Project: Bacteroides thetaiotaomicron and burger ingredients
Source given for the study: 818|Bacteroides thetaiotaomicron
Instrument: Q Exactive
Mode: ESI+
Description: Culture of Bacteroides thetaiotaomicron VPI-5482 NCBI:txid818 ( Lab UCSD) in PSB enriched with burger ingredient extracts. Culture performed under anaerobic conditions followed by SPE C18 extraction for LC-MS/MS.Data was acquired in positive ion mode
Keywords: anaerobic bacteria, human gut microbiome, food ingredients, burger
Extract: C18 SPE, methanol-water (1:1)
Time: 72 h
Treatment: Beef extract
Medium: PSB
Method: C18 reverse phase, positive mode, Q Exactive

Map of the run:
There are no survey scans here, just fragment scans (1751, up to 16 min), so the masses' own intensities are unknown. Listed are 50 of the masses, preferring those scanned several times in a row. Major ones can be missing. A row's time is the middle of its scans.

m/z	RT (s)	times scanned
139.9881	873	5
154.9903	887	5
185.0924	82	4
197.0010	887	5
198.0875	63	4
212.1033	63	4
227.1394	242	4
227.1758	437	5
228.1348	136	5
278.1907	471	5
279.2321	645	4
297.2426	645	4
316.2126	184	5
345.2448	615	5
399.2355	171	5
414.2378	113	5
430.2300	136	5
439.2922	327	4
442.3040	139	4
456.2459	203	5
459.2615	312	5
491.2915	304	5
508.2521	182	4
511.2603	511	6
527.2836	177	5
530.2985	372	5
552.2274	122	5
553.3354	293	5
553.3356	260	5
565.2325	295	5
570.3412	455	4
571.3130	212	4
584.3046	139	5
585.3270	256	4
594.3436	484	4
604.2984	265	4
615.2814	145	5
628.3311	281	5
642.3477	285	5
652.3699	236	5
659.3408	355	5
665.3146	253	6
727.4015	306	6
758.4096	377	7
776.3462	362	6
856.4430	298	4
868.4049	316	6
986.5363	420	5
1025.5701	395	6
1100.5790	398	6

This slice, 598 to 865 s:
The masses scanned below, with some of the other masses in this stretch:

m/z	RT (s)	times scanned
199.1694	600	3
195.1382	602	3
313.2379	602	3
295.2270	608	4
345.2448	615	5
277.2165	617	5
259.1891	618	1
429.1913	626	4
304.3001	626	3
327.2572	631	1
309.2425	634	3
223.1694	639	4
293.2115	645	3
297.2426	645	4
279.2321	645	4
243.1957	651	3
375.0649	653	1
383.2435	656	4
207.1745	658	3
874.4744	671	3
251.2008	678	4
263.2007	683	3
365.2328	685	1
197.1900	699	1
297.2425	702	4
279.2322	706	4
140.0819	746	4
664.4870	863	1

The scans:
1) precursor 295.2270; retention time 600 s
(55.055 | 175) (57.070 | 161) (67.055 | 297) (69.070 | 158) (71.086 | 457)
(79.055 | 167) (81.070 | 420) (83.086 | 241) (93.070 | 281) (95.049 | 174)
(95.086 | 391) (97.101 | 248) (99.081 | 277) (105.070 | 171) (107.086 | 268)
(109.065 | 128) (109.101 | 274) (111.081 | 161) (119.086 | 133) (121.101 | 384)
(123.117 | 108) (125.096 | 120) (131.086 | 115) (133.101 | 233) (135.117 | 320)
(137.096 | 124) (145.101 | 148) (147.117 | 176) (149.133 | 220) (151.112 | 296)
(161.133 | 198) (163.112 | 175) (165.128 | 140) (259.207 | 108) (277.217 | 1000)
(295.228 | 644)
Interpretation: The ion is C18H31O3+. (p = 1.00).
Peaks: 55.055 C4H7+ | 57.070 C4H9+ | 67.055 C5H7+ | 69.070 C5H9+ | 71.086 C5H11+ | 79.055 C6H7+ | 81.070 C6H9+ | 83.086 C6H11+ | 93.070 C7H9+ | 95.049 C6H7O+ | 95.086 C7H11+ | 97.101 C7H13+ | 99.081 C6H11O+ | 105.070 C8H9+ | 107.086 C8H11+ | 109.065 C7H9O+ | 109.101 C8H13+ | 111.081 C7H11O+ | 119.086 C9H11+ | 121.101 C9H13+ | 123.117 C9H15+ | 125.096 C8H13O+ | 131.086 C10H11+ | 133.101 C10H13+ | 135.117 C10H15+ | 137.096 C9H13O+ | 145.101 C11H13+ | 147.117 C11H15+ | 149.133 C11H17+ | 151.112 C10H15O+ | 161.133 C12H17+ | 163.112 C11H15O+ | 165.128 C11H17O+ | 259.207 C18H27O+ loss of 2 H2O | 277.217 C18H29O2+ loss of H2O | 295.228 precursor

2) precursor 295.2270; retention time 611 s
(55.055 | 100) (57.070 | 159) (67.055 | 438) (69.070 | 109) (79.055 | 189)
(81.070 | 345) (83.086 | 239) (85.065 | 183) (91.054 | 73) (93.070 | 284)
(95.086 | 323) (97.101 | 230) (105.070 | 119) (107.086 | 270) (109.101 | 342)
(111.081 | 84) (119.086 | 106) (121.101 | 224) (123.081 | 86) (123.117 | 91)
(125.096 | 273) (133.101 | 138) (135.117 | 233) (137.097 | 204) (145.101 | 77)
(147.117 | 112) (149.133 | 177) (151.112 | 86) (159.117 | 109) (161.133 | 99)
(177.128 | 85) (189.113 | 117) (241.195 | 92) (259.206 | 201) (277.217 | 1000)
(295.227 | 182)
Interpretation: The ion is C18H31O3+. (p = 1.00).
Peaks: 55.055 C4H7+ | 57.070 C4H9+ | 67.055 C5H7+ | 69.070 C5H9+ | 79.055 C6H7+ | 81.070 C6H9+ | 83.086 C6H11+ | 85.065 C5H9O+ | 91.054 C7H7+ | 93.070 C7H9+ | 95.086 C7H11+ | 97.101 C7H13+ | 105.070 C8H9+ | 107.086 C8H11+ | 109.101 C8H13+ | 111.081 C7H11O+ | 119.086 C9H11+ | 121.101 C9H13+ | 123.081 C8H11O+ | 123.117 C9H15+ | 125.096 C8H13O+ | 133.101 C10H13+ | 135.117 C10H15+ | 137.097 C9H13O+ | 145.101 C11H13+ | 147.117 C11H15+ | 149.133 C11H17+ | 151.112 C10H15O+ | 159.117 C12H15+ | 161.133 C12H17+ | 177.128 C12H17O+ | 241.195 C18H25+ loss of 3 H2O | 259.206 C18H27O+ loss of 2 H2O | 277.217 C18H29O2+ loss of H2O | 295.227 precursor

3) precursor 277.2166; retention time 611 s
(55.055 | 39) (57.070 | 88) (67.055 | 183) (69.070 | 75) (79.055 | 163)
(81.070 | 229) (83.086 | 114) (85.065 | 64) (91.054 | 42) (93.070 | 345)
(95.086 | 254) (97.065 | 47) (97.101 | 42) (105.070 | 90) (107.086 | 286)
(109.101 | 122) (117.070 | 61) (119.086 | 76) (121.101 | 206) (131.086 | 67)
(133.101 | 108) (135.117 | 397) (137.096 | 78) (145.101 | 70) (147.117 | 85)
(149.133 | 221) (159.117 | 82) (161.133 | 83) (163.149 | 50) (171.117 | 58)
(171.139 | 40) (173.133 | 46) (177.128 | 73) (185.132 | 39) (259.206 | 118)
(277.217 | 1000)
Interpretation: The ion is C18H29O2+. (p = 1.00).
Peaks: 55.055 C4H7+ | 57.070 C4H9+ | 67.055 C5H7+ | 69.070 C5H9+ | 79.055 C6H7+ | 81.070 C6H9+ | 83.086 C6H11+ | 85.065 C5H9O+ | 91.054 C7H7+ | 93.070 C7H9+ | 95.086 C7H11+ | 97.065 C6H9O+ | 97.101 C7H13+ | 105.070 C8H9+ | 107.086 C8H11+ | 109.101 C8H13+ | 117.070 C9H9+ | 119.086 C9H11+ | 121.101 C9H13+ | 131.086 C10H11+ | 133.101 C10H13+ | 135.117 C10H15+ | 137.096 C9H13O+ | 145.101 C11H13+ | 147.117 C11H15+ | 149.133 C11H17+ | 159.117 C12H15+ | 161.133 C12H17+ | 163.149 C12H19+ | 171.139 C10H19O2+ | 173.133 C13H17+ | 177.128 C12H17O+ | 259.206 C18H27O+ loss of H2O | 277.217 precursor

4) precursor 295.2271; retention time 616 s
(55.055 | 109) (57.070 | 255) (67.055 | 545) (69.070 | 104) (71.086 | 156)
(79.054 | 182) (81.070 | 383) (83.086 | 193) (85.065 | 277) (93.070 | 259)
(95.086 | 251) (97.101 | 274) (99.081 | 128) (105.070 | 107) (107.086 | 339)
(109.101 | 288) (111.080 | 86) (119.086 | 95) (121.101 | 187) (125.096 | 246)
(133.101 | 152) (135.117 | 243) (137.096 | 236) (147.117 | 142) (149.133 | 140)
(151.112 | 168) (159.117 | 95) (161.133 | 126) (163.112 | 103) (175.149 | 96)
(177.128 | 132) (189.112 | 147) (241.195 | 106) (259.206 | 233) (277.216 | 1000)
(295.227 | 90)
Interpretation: The ion is C18H31O3+. (p = 1.00).
Peaks: 55.055 C4H7+ | 57.070 C4H9+ | 67.055 C5H7+ | 69.070 C5H9+ | 71.086 C5H11+ | 79.054 C6H7+ | 81.070 C6H9+ | 83.086 C6H11+ | 85.065 C5H9O+ | 93.070 C7H9+ | 95.086 C7H11+ | 97.101 C7H13+ | 99.081 C6H11O+ | 105.070 C8H9+ | 107.086 C8H11+ | 109.101 C8H13+ | 111.080 C7H11O+ | 119.086 C9H11+ | 121.101 C9H13+ | 125.096 C8H13O+ | 133.101 C10H13+ | 135.117 C10H15+ | 137.096 C9H13O+ | 147.117 C11H15+ | 149.133 C11H17+ | 151.112 C10H15O+ | 159.117 C12H15+ | 161.133 C12H17+ | 163.112 C11H15O+ | 175.149 C13H19+ | 177.128 C12H17O+ | 241.195 C18H25+ loss of 3 H2O | 259.206 C18H27O+ loss of 2 H2O | 277.216 C18H29O2+ loss of H2O | 295.227 precursor

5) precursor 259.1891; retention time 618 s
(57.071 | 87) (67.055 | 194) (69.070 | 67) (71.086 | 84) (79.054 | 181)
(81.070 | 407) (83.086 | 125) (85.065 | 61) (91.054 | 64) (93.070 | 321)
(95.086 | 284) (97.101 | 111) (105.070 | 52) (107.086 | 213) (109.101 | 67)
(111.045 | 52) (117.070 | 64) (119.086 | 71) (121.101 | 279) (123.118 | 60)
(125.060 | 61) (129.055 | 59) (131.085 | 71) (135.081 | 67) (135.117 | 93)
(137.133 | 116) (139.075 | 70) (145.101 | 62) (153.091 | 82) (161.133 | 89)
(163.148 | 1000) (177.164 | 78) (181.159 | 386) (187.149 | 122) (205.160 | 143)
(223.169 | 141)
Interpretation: C14H27O4+; most likely C14H26O4 as [M+H]+. No structure assigned. (p = 0.89).
Peaks: 57.071 C4H9+ | 67.055 C5H7+ | 69.070 C5H9+ | 71.086 C5H11+ | 79.054 C6H7+ | 81.070 C6H9+ | 83.086 C6H11+ | 85.065 C5H9O+ | 91.054 C7H7+ | 93.070 C7H9+ | 95.086 C7H11+ | 97.101 C7H13+ | 105.070 C8H9+ | 107.086 C8H11+ | 109.101 C8H13+ | 111.045 C6H7O2+ | 117.070 C9H9+ | 119.086 C9H11+ | 121.101 C9H13+ | 123.118 C9H15+ | 125.060 C7H9O2+ | 129.055 C6H9O3+ | 131.085 C10H11+ | 135.081 C9H11O+ | 135.117 C10H15+ | 137.133 C10H17+ | 139.075 C8H11O2+ | 145.101 C11H13+ | 161.133 C12H17+ | 163.148 C12H19+ | 177.164 C13H21+ | 181.159 C12H21O+ loss of C2H6O3 | 187.149 C14H19+ | 205.160 C14H21O+ loss of 3 H2O | 223.169 C14H23O2+ loss of 2 H2O

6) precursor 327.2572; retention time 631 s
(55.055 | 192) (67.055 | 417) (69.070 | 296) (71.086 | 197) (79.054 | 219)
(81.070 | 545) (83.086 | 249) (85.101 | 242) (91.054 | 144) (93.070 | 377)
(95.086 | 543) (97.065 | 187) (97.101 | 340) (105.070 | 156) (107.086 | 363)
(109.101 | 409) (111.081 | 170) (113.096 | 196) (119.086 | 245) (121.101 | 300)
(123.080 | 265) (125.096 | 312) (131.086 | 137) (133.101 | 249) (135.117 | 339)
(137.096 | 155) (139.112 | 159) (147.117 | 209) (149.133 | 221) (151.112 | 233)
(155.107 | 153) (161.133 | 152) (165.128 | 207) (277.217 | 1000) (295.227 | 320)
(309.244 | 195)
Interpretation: By mass alone: 149.133 C11H17+, 135.117 C10H15+, 125.096 C8H13O+, 121.101 C9H13+, 119.086 C9H11+, 113.096 C7H13O+, 111.081 C7H11O+, 109.101 C8H13+, 107.086 C8H11+, 105.070 C8H9+, 97.101 C7H13+, 97.065 C6H9O+, 95.086 C7H11+, 93.070 C7H9+, 91.054 C7H7+, 85.101 C6H13+, 83.086 C6H11+, 81.070 C6H9+, 79.054 C6H7+, 71.086 C5H11+, 69.070 C5H9+, 67.055 C5H7+, 55.055 C4H7+. No formula scored well. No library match.

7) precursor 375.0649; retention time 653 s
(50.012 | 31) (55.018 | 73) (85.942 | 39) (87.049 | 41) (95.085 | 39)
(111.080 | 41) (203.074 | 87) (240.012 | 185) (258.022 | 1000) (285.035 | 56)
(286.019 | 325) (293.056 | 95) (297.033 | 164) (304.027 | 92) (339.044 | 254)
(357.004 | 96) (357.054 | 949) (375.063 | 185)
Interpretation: Tentative composition C17H15N2O6S+. (p = 0.76).
Peaks: 55.018 C3H3O+ | 258.022 C13H8NO3S+ | 293.056 C16H9N2O4+ | 297.033 C15H9N2O3S+ loss of C2H6O3 | 339.044 C17H11N2O4S+ loss of 2 H2O | 357.054 C17H13N2O5S+ loss of H2O | 375.063 precursor

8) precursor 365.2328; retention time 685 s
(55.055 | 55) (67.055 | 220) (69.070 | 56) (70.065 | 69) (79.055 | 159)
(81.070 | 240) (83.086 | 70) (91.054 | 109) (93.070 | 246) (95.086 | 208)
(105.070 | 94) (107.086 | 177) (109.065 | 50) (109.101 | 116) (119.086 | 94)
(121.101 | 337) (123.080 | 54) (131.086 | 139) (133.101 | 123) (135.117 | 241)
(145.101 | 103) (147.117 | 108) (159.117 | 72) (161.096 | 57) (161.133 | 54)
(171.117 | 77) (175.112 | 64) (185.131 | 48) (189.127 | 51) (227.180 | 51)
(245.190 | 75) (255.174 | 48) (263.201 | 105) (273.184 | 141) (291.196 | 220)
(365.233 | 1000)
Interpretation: By mass alone: 171.117 C13H15+, 161.133 C12H17+, 159.117 C12H15+, 147.117 C11H15+, 145.101 C11H13+, 135.117 C10H15+, 133.101 C10H13+, 131.086 C10H11+, 121.101 C9H13+, 119.086 C9H11+, 109.101 C8H13+, 109.065 C7H9O+, 107.086 C8H11+, 105.070 C8H9+, 95.086 C7H11+, 93.070 C7H9+, 91.054 C7H7+, 83.086 C6H11+, 81.070 C6H9+, 79.055 C6H7+, 70.065 C4H8N+, 69.070 C5H9+, 67.055 C5H7+, 55.055 C4H7+. Commonly read as 91.054 (benzyl or tropylium), 70.065 (proline immonium), though other structures fit. No formula scored well. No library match.

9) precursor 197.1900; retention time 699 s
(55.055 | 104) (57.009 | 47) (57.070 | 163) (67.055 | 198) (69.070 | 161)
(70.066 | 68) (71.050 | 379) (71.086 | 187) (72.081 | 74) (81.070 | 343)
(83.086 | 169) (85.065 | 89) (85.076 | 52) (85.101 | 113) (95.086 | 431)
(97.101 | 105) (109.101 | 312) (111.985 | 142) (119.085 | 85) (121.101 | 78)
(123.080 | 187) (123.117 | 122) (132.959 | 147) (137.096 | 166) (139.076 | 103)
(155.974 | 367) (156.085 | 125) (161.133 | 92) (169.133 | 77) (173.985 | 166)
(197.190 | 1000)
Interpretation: By mass alone: 123.117 C9H15+, 109.101 C8H13+, 97.101 C7H13+, 95.086 C7H11+, 85.101 C6H13+, 85.065 C5H9O+, 83.086 C6H11+, 81.070 C6H9+, 71.086 C5H11+, 71.050 C4H7O+, 69.070 C5H9+, 67.055 C5H7+, 57.070 C4H9+, 55.055 C4H7+. No formula scored well. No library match.

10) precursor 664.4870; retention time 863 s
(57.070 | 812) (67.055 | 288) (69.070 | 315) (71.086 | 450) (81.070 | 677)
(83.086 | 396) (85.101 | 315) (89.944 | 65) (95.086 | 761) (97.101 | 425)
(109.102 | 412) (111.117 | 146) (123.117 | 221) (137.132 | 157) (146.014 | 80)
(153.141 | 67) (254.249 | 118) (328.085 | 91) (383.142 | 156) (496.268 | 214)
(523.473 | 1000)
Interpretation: By mass alone: 137.132 C10H17+, 123.117 C9H15+, 111.117 C8H15+, 109.102 C8H13+, 97.101 C7H13+, 95.086 C7H11+, 85.101 C6H13+, 83.086 C6H11+, 81.070 C6H9+, 71.086 C5H11+, 69.070 C5H9+, 67.055 C5H7+, 57.070 C4H9+. No formula scored well. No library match.

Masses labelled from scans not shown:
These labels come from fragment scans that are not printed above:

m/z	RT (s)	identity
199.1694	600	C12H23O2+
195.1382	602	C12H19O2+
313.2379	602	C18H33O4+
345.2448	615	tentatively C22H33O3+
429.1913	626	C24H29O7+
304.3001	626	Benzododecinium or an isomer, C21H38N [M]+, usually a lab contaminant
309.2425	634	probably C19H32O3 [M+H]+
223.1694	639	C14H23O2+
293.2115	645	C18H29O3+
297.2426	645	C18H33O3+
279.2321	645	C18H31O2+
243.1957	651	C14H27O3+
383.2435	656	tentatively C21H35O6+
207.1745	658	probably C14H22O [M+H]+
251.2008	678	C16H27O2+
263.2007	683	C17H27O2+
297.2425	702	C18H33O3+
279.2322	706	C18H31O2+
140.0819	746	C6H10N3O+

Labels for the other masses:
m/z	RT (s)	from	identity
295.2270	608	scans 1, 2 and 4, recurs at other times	C18H31O3+ (perhaps background, or a peak's tail)
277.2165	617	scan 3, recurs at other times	C18H29O2+ (perhaps background, or a peak's tail)
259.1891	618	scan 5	probably C14H26O4 [M+H]+
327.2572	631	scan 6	unlabelled
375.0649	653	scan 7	tentatively C17H15N2O6S+
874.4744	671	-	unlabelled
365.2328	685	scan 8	unlabelled
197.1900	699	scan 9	unlabelled
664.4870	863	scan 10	unlabelled